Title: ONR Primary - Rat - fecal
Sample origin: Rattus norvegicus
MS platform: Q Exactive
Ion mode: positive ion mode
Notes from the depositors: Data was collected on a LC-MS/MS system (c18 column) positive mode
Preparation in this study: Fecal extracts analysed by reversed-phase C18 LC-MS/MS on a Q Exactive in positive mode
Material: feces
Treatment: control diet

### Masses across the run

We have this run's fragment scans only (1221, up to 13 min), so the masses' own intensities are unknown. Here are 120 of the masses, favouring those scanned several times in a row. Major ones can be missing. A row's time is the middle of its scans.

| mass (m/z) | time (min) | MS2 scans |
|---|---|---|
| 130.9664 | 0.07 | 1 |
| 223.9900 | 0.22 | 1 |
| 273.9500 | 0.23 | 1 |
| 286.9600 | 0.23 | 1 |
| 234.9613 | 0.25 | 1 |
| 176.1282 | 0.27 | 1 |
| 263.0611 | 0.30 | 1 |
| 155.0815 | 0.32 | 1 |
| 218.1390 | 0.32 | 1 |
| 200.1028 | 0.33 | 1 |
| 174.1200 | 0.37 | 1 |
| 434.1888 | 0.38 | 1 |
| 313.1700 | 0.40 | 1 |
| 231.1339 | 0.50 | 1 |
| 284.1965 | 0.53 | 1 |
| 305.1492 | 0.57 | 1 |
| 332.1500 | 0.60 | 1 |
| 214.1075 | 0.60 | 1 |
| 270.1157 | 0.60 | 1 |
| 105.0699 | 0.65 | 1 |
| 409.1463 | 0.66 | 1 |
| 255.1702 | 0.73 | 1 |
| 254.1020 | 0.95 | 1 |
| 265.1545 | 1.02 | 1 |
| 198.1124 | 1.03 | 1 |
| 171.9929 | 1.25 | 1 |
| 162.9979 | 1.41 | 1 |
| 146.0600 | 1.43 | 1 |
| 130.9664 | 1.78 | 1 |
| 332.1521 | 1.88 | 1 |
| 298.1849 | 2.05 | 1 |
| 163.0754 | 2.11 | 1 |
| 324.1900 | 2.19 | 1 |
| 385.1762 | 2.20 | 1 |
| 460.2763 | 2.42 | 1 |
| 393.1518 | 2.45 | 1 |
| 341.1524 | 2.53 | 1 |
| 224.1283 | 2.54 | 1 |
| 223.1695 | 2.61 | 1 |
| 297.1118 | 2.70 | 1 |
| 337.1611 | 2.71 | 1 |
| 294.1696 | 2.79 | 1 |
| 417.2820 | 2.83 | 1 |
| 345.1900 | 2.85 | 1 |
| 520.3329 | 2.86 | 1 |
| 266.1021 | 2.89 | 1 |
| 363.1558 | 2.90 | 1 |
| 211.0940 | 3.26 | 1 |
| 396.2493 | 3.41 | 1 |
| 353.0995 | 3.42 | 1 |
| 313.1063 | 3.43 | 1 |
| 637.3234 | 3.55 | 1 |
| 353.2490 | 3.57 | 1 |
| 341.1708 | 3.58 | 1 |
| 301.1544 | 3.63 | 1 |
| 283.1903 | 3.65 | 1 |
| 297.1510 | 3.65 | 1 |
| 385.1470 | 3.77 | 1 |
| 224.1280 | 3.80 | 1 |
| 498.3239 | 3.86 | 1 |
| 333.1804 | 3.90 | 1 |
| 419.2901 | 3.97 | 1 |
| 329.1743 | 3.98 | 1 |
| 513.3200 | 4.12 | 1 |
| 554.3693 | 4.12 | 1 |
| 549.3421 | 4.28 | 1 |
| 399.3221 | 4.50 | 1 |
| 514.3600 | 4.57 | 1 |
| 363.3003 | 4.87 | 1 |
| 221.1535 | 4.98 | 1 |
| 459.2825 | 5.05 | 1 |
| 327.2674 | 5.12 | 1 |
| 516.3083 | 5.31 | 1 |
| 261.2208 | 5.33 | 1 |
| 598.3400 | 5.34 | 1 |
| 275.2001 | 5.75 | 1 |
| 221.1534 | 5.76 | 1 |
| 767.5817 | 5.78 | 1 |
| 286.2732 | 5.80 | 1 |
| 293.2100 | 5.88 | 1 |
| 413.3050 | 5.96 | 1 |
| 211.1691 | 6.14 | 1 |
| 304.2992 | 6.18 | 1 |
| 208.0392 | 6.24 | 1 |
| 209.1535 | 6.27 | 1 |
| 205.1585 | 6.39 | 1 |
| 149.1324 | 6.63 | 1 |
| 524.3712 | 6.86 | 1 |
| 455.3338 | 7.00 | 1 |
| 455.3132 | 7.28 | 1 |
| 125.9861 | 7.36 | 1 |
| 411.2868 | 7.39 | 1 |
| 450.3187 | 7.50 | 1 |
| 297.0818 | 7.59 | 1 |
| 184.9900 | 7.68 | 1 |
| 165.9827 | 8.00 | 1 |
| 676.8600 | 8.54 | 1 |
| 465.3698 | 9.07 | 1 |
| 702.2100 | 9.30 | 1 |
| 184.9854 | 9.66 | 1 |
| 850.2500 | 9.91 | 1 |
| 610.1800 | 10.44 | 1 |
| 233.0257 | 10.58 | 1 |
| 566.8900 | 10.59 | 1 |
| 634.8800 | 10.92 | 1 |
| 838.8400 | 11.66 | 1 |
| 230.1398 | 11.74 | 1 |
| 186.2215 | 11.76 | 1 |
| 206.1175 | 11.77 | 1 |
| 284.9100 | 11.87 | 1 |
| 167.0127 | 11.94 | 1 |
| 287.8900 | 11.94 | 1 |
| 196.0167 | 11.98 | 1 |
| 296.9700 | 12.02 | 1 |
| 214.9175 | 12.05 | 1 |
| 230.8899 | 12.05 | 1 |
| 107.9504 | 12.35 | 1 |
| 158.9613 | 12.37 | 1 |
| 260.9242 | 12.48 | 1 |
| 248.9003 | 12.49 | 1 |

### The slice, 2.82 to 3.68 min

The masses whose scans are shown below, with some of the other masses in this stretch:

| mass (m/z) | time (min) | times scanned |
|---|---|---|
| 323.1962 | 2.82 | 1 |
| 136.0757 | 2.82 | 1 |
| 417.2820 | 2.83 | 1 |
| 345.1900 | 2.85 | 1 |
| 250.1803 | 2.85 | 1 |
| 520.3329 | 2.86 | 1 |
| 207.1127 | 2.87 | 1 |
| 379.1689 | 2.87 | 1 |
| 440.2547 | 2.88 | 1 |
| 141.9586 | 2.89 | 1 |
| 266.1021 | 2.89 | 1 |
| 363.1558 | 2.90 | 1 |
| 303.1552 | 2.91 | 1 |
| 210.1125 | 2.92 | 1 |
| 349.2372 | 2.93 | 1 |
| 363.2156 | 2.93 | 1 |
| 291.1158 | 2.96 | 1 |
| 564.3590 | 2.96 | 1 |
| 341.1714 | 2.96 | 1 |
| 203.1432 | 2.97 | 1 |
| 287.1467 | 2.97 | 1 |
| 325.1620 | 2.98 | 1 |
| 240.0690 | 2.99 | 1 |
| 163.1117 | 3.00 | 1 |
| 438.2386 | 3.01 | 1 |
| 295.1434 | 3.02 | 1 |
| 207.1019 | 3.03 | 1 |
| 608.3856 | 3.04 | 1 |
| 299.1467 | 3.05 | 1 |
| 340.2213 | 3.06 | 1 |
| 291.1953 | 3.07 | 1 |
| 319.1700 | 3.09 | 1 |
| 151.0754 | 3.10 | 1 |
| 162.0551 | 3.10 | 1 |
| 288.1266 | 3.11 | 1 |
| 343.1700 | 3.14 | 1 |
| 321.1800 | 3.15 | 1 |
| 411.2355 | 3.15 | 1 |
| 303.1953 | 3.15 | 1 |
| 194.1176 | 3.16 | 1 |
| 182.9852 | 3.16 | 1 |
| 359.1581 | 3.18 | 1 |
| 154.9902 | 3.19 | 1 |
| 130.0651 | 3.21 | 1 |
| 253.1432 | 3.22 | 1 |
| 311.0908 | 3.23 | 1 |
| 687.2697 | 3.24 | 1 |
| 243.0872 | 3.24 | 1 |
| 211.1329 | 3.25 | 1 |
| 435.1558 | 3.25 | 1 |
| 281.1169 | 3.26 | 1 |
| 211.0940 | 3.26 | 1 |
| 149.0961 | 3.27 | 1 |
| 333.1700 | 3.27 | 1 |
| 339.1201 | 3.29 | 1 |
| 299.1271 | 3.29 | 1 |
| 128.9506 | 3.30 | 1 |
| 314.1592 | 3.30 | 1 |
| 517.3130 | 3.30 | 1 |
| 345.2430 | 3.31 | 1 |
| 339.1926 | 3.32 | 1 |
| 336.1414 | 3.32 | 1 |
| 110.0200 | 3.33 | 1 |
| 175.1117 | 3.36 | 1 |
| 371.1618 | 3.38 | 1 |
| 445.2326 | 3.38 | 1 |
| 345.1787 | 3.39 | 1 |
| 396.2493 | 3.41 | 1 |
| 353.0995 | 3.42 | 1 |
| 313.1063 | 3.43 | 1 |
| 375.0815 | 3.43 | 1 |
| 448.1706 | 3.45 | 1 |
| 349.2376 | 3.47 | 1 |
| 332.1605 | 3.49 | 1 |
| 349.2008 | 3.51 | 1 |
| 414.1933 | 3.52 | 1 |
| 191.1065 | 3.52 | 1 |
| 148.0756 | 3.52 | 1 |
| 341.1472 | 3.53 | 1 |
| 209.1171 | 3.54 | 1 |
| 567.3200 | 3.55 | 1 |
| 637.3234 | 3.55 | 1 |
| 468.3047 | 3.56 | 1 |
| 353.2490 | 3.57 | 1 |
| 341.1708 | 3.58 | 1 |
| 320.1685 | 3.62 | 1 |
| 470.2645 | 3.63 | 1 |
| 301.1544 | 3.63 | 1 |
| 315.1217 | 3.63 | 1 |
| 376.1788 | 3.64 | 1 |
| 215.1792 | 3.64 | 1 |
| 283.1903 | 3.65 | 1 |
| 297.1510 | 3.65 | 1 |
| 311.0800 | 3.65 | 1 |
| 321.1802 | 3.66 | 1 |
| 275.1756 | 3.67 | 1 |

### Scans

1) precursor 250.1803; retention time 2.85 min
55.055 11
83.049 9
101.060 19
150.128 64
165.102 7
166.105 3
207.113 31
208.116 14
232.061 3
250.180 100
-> The ion is C15H24NO2+.
Annotated peaks: 55.055: C4H7+ | 83.049: C5H7O+ | 101.060: C5H9O2+ | 150.128: C10H16N+ | 250.180: C15H24NO2+ precursor

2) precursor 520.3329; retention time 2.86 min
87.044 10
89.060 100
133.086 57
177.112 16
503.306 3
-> Putatively undecaethylene glycol (C22H46O12, [M+NH4]+): C(COCCOCCOCCOCCOCCOCCOCCOCCOCCO)OCCO.
Annotated peaks: 87.044: C4H7O2+ | 89.060: C4H9O2+ from *CCOCCO | 133.086: C6H13O3+ from *CCOCCOCCO | 177.112: C8H17O4+ from *CCOCCOCCOCCO | 503.306: C22H47O12+ (NH3 lost)

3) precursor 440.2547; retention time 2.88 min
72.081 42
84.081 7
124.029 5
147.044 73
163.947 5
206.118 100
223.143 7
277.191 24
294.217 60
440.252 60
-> Likely formula C25H33N3O4 ([M+H]+, ion C25H34N3O4+).
Annotated peaks: 72.081: C4H10N+ | 84.081: C5H10N+ | 147.044: C9H7O2+ | 206.118: C12H16NO2+ | 277.191: C16H25N2O2+ | 294.217: C16H28N3O2+ | 440.252: C25H34N3O4+ precursor
Chance of each structure for C25H33N3O4 [M+H]+: 0.10 O=C(C=Cc1ccc(O)cc1)NCCCCNCCCNC(=O)CCc1ccc(O)cc1 (in silico) | 0.08 NCCCCN(CCCNC(=O)CCc1ccc(O)cc1)C(=O)C=Cc1ccc(O)cc1 (in silico) | 0.82 not listed

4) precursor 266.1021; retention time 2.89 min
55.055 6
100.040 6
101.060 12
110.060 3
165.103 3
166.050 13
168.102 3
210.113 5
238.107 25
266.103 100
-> The ion is C13H16NO5+.
Annotated peaks: 55.055: C4H7+ | 100.040: C4H6NO2+ | 101.060: C5H9O2+ | 110.060: C6H8NO+ | 166.050: C8H8NO3+ | 168.102: C9H14NO2+ (C4H2O3 lost) | 210.113: C11H16NO3+ (C2O2 lost) | 238.107: C12H16NO4+ (CO lost) | 266.103: C13H16NO5+ precursor

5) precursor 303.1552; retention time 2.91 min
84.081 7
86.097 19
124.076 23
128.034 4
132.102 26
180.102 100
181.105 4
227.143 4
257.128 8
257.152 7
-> Likely formula C13H22N2O6 ([M+H]+, ion C13H23N2O6+). Class: Carboxylic acids and derivatives.
Annotated peaks: 84.081: C5H10N+ | 86.097: C5H12N+ | 124.076: C7H10NO+ | 132.102: C6H14NO2+ | 180.102: C10H14NO2+

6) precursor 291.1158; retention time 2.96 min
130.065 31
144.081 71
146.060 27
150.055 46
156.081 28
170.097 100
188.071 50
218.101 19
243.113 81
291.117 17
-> Likely formula C15H18N2O2S ([M+H]+, ion C15H19N2O2S+).
Annotated peaks: 130.065: C9H8N+ | 144.081: C10H10N+ | 146.060: C9H8NO+ | 150.055: C8H8NO2+ | 156.081: C11H10N+ | 170.097: C12H12N+ | 188.071: C11H10NO2+ | 218.101: C13H16NS+ (C2H3NO2 lost) | 243.113: C14H15N2O2+ (CH4S lost) | 291.117: C15H19N2O2S+ precursor
Chance of each structure for C15H18N2O2S [M+H]+: 0.19 CSCCC1NC(C(=O)O)Cc2c1[nH]c1ccccc21 (in silico) | 0.81 not listed

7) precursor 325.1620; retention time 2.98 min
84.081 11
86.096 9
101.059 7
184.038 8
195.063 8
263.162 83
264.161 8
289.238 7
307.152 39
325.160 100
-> Mass differences fit H2O to 307.152. Fragments with one fitting formula: 86.096 C5H12N+, 84.081 C5H10N+. Formula: undetermined. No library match.

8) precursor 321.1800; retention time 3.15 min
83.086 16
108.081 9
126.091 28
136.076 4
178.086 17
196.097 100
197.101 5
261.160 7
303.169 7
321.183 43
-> Best ion formula, uncertain: C17H25N2O4+.
Annotated peaks: 83.086: C6H11+ | 108.081: C7H10N+ | 126.091: C7H12NO+ | 178.086: C10H12NO2+ | 196.097: C10H14NO3+ | 261.160: C15H21N2O2+ (C2H4O2 lost) | 303.169: C17H23N2O3+ (H2O lost) | 321.183: C17H25N2O4+ precursor

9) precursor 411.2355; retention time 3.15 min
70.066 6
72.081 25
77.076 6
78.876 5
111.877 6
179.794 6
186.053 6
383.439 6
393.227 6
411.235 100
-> Fragments with one fitting formula: 72.081 C4H10N+, 70.066 C4H8N+. Possible markers: 70.066 (proline immonium). Formula: undetermined. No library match.

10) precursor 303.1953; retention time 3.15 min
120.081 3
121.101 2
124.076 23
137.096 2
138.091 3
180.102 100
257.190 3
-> The ion is C19H27O3+. This scan alone may not settle the call. Some main peaks are unassigned, so the spectrum may be mixed.

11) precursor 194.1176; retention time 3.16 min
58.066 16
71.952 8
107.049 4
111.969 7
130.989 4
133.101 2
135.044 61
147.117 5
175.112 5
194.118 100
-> Likely formula C11H16NO2 ([M]+, ion C11H16NO2+).
Annotated peaks: 58.066: C3H8N+ | 107.049: C7H7O+ (C4H9NO lost) | 135.044: C8H7O2+ (C3H9N lost) | 194.118: C11H16NO2+ precursor
Chance of each structure for C11H16NO2 [M]+: 0.48 (4-carboxyphenyl)methyl-trimethylazanium, C[N+](C)(C)Cc1ccc(C(=O)O)cc1 | 0.03 (3-carboxyphenyl)methyl-trimethylazanium, C[N+](C)(C)Cc1cccc(C(=O)O)c1 | 0.49 not listed

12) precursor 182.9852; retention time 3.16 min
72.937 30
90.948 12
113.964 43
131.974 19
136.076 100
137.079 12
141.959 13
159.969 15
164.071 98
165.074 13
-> Likely iron adduct ion: FeC5H7N2O2+. This scan alone may not settle the call.

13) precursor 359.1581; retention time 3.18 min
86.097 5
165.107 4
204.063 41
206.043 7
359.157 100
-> Likely formula C17H24N2O5 ([M+Na]+, ion C17H24N2NaO5+). This scan alone may not settle the call.
Annotated peaks: 86.097: C5H12N+ | 204.063: C9H11NNaO3+ | 206.043: C8H9NNaO4+ | 359.157: C17H24N2NaO5+ precursor

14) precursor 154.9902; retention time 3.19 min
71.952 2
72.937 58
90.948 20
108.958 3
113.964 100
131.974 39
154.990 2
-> Likely inorganic or metal-containing ion.

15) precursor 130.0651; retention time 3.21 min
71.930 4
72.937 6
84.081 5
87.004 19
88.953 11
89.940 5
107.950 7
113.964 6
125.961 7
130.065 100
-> Best ion formula, uncertain: C9H8N+. Another ion of the same compound would help confirm this.

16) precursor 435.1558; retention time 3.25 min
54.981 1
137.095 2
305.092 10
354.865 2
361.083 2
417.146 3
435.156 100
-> Best ion formula, uncertain: C19H28N2NaO6S+.
Annotated peaks: 137.095: C9H13O+ | 305.092: C13H18N2NaO3S+ | 361.083: C15H18N2NaO5S+ (C4H10O lost) | 417.146: C19H26N2NaO5S+ (H2O lost) | 435.156: C19H28N2NaO6S+ precursor

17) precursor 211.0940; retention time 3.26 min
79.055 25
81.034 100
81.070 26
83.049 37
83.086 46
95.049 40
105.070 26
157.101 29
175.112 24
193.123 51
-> Best ion formula, uncertain: C9H16NaO4+.
Annotated peaks: 79.055: C6H7+ | 81.034: C5H5O+ | 81.070: C6H9+ | 83.049: C5H7O+ | 83.086: C6H11+ | 95.049: C6H7O+ | 105.070: C8H9+
Chance of each structure for C9H16O4 [M+Na]+: 0.27 Azelaic acid, O=C(O)CCCCCCCC(=O)O | 0.04 Suberic acid monomethyl ester, COC(=O)CCCCCCC(=O)O | 0.69 not listed

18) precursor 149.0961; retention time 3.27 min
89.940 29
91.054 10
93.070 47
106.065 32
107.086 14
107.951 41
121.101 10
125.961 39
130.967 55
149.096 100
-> The ion is C10H13O+.

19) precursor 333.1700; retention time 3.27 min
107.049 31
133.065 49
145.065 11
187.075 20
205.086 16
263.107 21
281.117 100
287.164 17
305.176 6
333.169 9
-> Best ion formula, uncertain: C19H25O5+.
Annotated peaks: 107.049: C7H7O+ | 133.065: C9H9O+ | 145.065: C10H9O+ | 187.075: C12H11O2+ | 205.086: C12H13O3+ | 263.107: C18H15O2+ | 281.117: C18H17O3+ | 287.164: C18H23O3+ (CH2O2 lost) | 305.176: C18H25O4+ (CO lost) | 333.169: C19H25O5+ precursor

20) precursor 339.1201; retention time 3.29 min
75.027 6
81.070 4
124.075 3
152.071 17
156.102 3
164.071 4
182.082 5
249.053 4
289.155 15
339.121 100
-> The ion is C18H20NaO5+. Another ion of the same compound would help confirm this.

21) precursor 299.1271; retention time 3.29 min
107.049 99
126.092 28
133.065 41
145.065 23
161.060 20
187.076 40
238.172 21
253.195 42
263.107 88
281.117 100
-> Tentatively Enterolactone, O=C1OCC(Cc2cccc(O)c2)C1Cc1cccc(O)c1 (C18H18O4, [M+H]+).
Annotated peaks: 107.049: C7H7O+ | 133.065: C9H9O+ | 145.065: C10H9O+ | 161.060: C10H9O2+ | 187.076: C12H11O2+ | 263.107: C18H15O2+ (2 H2O lost) | 281.117: C18H17O3+ (H2O lost)
Chance of each structure for C18H18O4 [M+H]+: 0.60 Enterolactone, O=C1OCC(Cc2cccc(O)c2)C1Cc1cccc(O)c1 | 0.03 4,5-bis[(3-hydroxyphenyl)methyl]oxolan-3-one, O=C1COC(Cc2cccc(O)c2)C1Cc1cccc(O)c1 | 0.37 not listed

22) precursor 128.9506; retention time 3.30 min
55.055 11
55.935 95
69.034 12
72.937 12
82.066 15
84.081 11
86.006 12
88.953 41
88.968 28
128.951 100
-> Likely inorganic or metal-containing ion.

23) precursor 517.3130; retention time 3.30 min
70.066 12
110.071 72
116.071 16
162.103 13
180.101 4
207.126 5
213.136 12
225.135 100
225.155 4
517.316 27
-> Fragments with one fitting formula: 116.071 C5H10NO2+, 110.071 C5H8N3+, 70.066 C4H8N+. Possible markers: 110.071 (histidine immonium). Formula: undetermined. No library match.

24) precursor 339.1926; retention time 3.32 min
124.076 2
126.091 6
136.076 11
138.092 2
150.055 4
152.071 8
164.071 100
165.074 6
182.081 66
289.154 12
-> The ion is C20H28NaO3+. Another ion of the same compound would help confirm this. Some main peaks are unassigned, so the spectrum may be mixed.

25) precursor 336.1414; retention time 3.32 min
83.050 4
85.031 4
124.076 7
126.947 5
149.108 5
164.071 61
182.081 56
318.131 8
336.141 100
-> Best ion formula, uncertain: C15H23NNaO6+. This scan alone may not settle the call.
Annotated peaks: 124.076: C7H10NO+ | 164.071: C9H10NO2+ | 182.081: C9H12NO3+ | 318.131: C15H21NNaO5+ (H2O lost) | 336.141: C15H23NNaO6+ precursor

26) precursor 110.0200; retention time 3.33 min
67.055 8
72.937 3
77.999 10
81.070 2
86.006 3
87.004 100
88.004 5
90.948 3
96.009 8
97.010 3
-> Likely inorganic or metal-containing ion. This scan alone may not settle the call.

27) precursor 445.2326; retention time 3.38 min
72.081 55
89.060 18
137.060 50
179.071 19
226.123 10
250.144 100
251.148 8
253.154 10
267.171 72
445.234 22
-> Tentatively JBIR-94, COc1cc(CCC(=O)NCCCCNC(=O)CCc2ccc(O)c(OC)c2)ccc1O (C24H32N2O6, [M+H]+).
Annotated peaks: 72.081: C4H10N+ | 137.060: C8H9O2+ | 179.071: C10H11O3+ | 226.123: C15H16NO+ | 250.144: C14H20NO3+ | 253.154: C13H21N2O3+ | 267.171: C14H23N2O3+ | 445.234: C24H33N2O6+ precursor
Chance of each structure for C24H32N2O6 [M+H]+: 0.69 JBIR-94, COc1cc(CCC(=O)NCCCCNC(=O)CCc2ccc(O)c(OC)c2)ccc1O | 0.31 not listed

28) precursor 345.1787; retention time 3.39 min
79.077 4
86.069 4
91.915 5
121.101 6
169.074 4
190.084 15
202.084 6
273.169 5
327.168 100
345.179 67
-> Mass differences fit H2O to 327.168. Fragments with one fitting formula: 121.101 C9H13+. Ranked ion formulas (unconfirmed): C17H26N2NaO4+, score 0.09. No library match.

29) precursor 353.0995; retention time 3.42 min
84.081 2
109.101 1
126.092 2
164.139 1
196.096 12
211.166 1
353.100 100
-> Fragments with one fitting formula: 126.092 C7H12NO+, 109.101 C8H13+, 84.081 C5H10N+. Formula: undetermined. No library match.

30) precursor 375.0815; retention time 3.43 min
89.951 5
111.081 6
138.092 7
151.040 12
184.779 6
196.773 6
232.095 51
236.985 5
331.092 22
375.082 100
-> Mass differences fit CO2 to 331.092. Fragments with one fitting formula: 111.081 C7H11O+. Formula: undetermined. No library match.

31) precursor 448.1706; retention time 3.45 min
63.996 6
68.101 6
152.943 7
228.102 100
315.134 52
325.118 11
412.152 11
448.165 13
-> Ranked ion formulas (unconfirmed): C21H26N3O8+, score 0.56. Top candidate: [M+H]+ of C21H25N3O8. If C21H26N3O8+: peaks explained: 412.152 C21H22N3O6+, 325.118 C18H17N2O4+, 315.134 C17H19N2O4+, 228.102 C14H14NO2+. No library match.

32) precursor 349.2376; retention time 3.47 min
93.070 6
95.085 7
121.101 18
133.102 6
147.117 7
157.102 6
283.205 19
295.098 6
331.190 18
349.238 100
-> Likely formula C21H32O4 ([M+H]+, ion C21H33O4+).
Annotated peaks: 93.070: C7H9+ | 95.085: C7H11+ | 121.101: C9H13+ | 133.102: C10H13+ | 147.117: C11H15+ | 157.102: C12H13+ | 283.205: C20H27O+ | 349.238: C21H33O4+ precursor
Chance of each structure for C21H32O4 [M+H]+: 0.47 Alfadolone, CC12CC(=O)C3C(CCC4CC(O)CCC43C)C1CCC2C(=O)CO | 0.17 17alpha,21-Dihydroxypregnenolone, CC12CCC(O)CC1=CCC1C2CCC2(C)C1CCC2(O)C(=O)CO | 0.12 CC12CCCCC1CCC1C2C2CC3(C(O)O2)C(C(=O)CO)CCC13 | 0.05 CCC1C(=O)CC2C3CCC4CC(O)C5(O)CC4(CO5)C3CCC12C | 0.05 CC12CCC(O)CC1=CCC1C2C(=O)CC2(C)C1CCC2(O)CCO | 0.14 not listed

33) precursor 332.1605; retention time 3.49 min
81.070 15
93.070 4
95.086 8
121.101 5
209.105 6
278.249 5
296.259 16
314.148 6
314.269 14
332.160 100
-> Best ion formula, uncertain: C17H22N3O4+. The call may need more than this one scan.
Annotated peaks: 81.070: C6H9+ | 93.070: C7H9+ | 95.086: C7H11+ | 121.101: C9H13+ | 209.105: C11H15NO3+• | 332.160: C17H22N3O4+ precursor

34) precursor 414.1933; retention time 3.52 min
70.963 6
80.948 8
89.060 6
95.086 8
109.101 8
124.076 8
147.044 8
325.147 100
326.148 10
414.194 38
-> Fragments with one fitting formula: 124.076 C7H10NO+, 109.101 C8H13+, 95.086 C7H11+, 89.060 C4H9O2+. Formula: undetermined. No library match.

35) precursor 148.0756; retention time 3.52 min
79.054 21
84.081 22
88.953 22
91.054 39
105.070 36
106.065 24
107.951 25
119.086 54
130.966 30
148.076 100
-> The ion is C9H10NO+.

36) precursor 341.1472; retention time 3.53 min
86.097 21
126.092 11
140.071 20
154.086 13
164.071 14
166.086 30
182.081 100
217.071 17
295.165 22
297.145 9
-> Likely formula C17H22N2O4 ([M+Na]+, ion C17H22N2NaO4+). Another ion of the same compound would help confirm this.
Annotated peaks: 86.097: C5H12N+ | 126.092: C7H12NO+ | 140.071: C7H10NO2+ | 154.086: C8H12NO2+ | 164.071: C9H10NO2+ | 166.086: C9H12NO2+ | 182.081: C9H12NO3+ | 217.071: C10H12NNaO3+•

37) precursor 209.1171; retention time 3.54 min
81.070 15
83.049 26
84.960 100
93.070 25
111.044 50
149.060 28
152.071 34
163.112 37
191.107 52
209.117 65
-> The ion is C12H17O3+.
Annotated peaks: 81.070: C6H9+ | 83.049: C5H7O+ | 93.070: C7H9+ | 111.044: C6H7O2+ (C6H10O lost) | 149.060: C9H9O2+ (C3H8O lost) | 163.112: C11H15O+ (CH2O2 lost) | 191.107: C12H15O2+ (H2O lost) | 209.117: C12H17O3+ precursor

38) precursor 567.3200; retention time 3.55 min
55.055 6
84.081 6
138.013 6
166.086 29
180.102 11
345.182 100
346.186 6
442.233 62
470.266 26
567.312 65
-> Fragments with one fitting formula: 84.081 C5H10N+, 55.055 C4H7+. Formula: undetermined. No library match.

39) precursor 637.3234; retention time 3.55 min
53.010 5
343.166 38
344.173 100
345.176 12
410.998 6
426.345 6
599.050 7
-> Likely formula C17H22N2O4 ([2M+H]+, ion C34H45N4O8+). Another ion of the same compound would help confirm this.
Annotated peaks: 343.166: C19H23N2O4+ | 344.173: C19H24N2O4+•

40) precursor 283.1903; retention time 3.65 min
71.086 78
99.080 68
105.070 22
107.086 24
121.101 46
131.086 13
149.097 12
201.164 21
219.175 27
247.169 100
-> Likely formula C16H26O4 ([M+H]+, ion C16H27O4+).
Annotated peaks: 71.086: C5H11+ | 99.080: C6H11O+ | 105.070: C8H9+ | 107.086: C8H11+ | 121.101: C9H13+ | 131.086: C10H11+ | 149.097: C10H13O+ | 201.164: C15H21+ | 219.175: C15H23O+ (CH2O2 + H2O lost) | 247.169: C16H23O2+ (2 H2O lost)
Chance of each structure: 0.09 CCCCCC(=O)CCC1C(O)CC2OC(=O)CCC21 as [M+H]+ (in silico) | 0.05 CCCCCC(=O)CCC1C(O)CC(O)C1CCC(=O)O as [M+H-H2O]+ | 0.86 not listed

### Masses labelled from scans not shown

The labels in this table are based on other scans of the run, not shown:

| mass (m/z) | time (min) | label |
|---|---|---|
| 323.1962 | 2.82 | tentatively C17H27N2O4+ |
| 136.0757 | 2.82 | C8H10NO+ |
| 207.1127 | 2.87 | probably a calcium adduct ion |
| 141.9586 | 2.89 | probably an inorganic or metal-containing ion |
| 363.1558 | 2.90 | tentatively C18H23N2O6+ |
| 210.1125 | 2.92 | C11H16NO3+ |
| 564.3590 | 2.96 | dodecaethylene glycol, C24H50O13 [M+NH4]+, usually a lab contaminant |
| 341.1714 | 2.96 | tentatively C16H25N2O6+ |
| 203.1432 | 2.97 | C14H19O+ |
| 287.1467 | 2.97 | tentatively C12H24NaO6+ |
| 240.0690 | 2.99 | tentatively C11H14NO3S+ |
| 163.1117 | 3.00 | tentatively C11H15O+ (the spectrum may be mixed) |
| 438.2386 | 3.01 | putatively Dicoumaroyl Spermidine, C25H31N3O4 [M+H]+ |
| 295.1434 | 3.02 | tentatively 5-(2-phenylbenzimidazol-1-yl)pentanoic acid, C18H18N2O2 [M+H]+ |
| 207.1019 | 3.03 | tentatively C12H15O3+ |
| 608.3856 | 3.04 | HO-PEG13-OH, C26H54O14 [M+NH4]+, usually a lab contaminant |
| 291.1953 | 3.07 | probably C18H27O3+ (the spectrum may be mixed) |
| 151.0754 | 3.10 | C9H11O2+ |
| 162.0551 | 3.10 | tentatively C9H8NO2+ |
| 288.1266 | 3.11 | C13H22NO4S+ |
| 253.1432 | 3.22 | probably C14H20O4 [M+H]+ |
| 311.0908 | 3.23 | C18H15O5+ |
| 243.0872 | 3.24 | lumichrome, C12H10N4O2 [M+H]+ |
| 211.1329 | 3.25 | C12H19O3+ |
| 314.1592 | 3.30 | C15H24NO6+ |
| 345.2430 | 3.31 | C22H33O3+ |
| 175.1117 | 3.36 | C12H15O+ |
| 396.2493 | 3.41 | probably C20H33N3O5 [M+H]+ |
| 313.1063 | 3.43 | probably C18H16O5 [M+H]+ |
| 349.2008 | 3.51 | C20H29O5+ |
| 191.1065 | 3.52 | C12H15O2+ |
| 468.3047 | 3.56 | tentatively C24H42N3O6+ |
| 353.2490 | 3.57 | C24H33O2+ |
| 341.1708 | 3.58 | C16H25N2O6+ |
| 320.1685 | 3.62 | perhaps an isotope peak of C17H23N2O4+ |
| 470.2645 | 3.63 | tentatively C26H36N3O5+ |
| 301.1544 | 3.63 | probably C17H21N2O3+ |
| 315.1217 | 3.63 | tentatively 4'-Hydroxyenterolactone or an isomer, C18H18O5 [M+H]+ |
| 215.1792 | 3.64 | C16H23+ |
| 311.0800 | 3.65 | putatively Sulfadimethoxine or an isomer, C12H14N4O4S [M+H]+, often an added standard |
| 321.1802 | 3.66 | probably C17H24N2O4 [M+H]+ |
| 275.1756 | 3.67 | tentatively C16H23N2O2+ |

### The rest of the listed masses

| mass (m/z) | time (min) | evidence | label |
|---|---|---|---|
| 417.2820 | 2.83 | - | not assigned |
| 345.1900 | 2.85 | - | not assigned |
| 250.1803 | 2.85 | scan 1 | C15H24NO2+ |
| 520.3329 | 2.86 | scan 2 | putatively undecaethylene glycol, C22H46O12 [M+NH4]+, usually a lab contaminant |
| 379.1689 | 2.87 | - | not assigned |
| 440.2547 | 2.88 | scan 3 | probably C25H33N3O4 [M+H]+ |
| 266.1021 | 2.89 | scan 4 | C13H16NO5+ |
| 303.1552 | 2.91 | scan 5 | probably C13H22N2O6 [M+H]+ |
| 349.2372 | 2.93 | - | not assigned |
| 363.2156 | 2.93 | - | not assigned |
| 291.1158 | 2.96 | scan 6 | probably C15H18N2O2S [M+H]+ |
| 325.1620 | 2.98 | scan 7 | not assigned |
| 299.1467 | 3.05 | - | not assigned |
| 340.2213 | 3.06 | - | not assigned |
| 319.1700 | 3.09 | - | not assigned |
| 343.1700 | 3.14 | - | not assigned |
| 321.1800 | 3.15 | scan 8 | tentatively C17H25N2O4+ |
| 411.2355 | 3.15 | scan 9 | not assigned |
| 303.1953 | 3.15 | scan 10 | probably C19H27O3+ (the spectrum may be mixed) |
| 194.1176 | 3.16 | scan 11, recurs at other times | probably C11H16NO2 [M]+ (perhaps background, or a peak's tail) |
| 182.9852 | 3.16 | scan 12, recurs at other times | probably an iron adduct ion (perhaps background, or a peak's tail) |
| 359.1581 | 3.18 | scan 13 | probably C17H24N2O5 [M+Na]+ |
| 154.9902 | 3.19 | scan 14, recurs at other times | probably an inorganic or metal-containing ion (perhaps background, or a peak's tail) |
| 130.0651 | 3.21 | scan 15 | tentatively C9H8N+ |
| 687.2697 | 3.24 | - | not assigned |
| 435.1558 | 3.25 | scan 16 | tentatively C19H28N2NaO6S+ |
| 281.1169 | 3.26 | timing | probably [M+H-H2O]+ of the molecule that gives 299.1271 (tentatively Enterolactone) |
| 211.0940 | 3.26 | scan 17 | tentatively C9H16NaO4+ |
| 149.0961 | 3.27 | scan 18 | probably C10H13O+ |
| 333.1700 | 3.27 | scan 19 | tentatively C19H25O5+ |
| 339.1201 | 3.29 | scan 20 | probably C18H20NaO5+ |
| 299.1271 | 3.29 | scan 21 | tentatively Enterolactone, C18H18O4 [M+H]+ |
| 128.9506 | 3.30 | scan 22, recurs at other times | probably an inorganic or metal-containing ion (perhaps background, or a peak's tail) |
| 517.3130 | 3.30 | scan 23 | not assigned |
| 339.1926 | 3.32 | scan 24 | probably C20H28NaO3+ (the spectrum may be mixed) |
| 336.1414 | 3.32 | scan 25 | tentatively C15H23NNaO6+ |
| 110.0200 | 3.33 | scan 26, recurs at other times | probably an inorganic or metal-containing ion (perhaps background, or a peak's tail) |
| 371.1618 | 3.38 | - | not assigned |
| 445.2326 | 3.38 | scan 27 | tentatively JBIR-94, C24H32N2O6 [M+H]+ |
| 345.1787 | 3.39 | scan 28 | not assigned |
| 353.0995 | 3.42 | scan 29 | not assigned |
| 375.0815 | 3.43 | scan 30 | not assigned |
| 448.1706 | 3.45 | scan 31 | not assigned |
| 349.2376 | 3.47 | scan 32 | probably C21H32O4 [M+H]+ |
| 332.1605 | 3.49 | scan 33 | tentatively C17H22N3O4+ |
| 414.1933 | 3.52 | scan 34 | not assigned |
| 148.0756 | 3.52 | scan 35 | probably C9H10NO+ |
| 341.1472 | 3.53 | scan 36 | probably C17H22N2O4 [M+Na]+ |
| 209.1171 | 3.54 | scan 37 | C12H17O3+ |
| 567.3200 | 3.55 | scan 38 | not assigned |
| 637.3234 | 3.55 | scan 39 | probably C17H22N2O4 [2M+H]+ |
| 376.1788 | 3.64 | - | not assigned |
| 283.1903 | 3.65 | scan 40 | probably C16H26O4 [M+H]+ |
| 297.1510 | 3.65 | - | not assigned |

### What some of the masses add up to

- At 3.29 min, 2 masses probably come from one molecule, tentatively Enterolactone (C18H18O4): 299.1271 [M+H]+ and 281.1169 [M+H-H2O]+.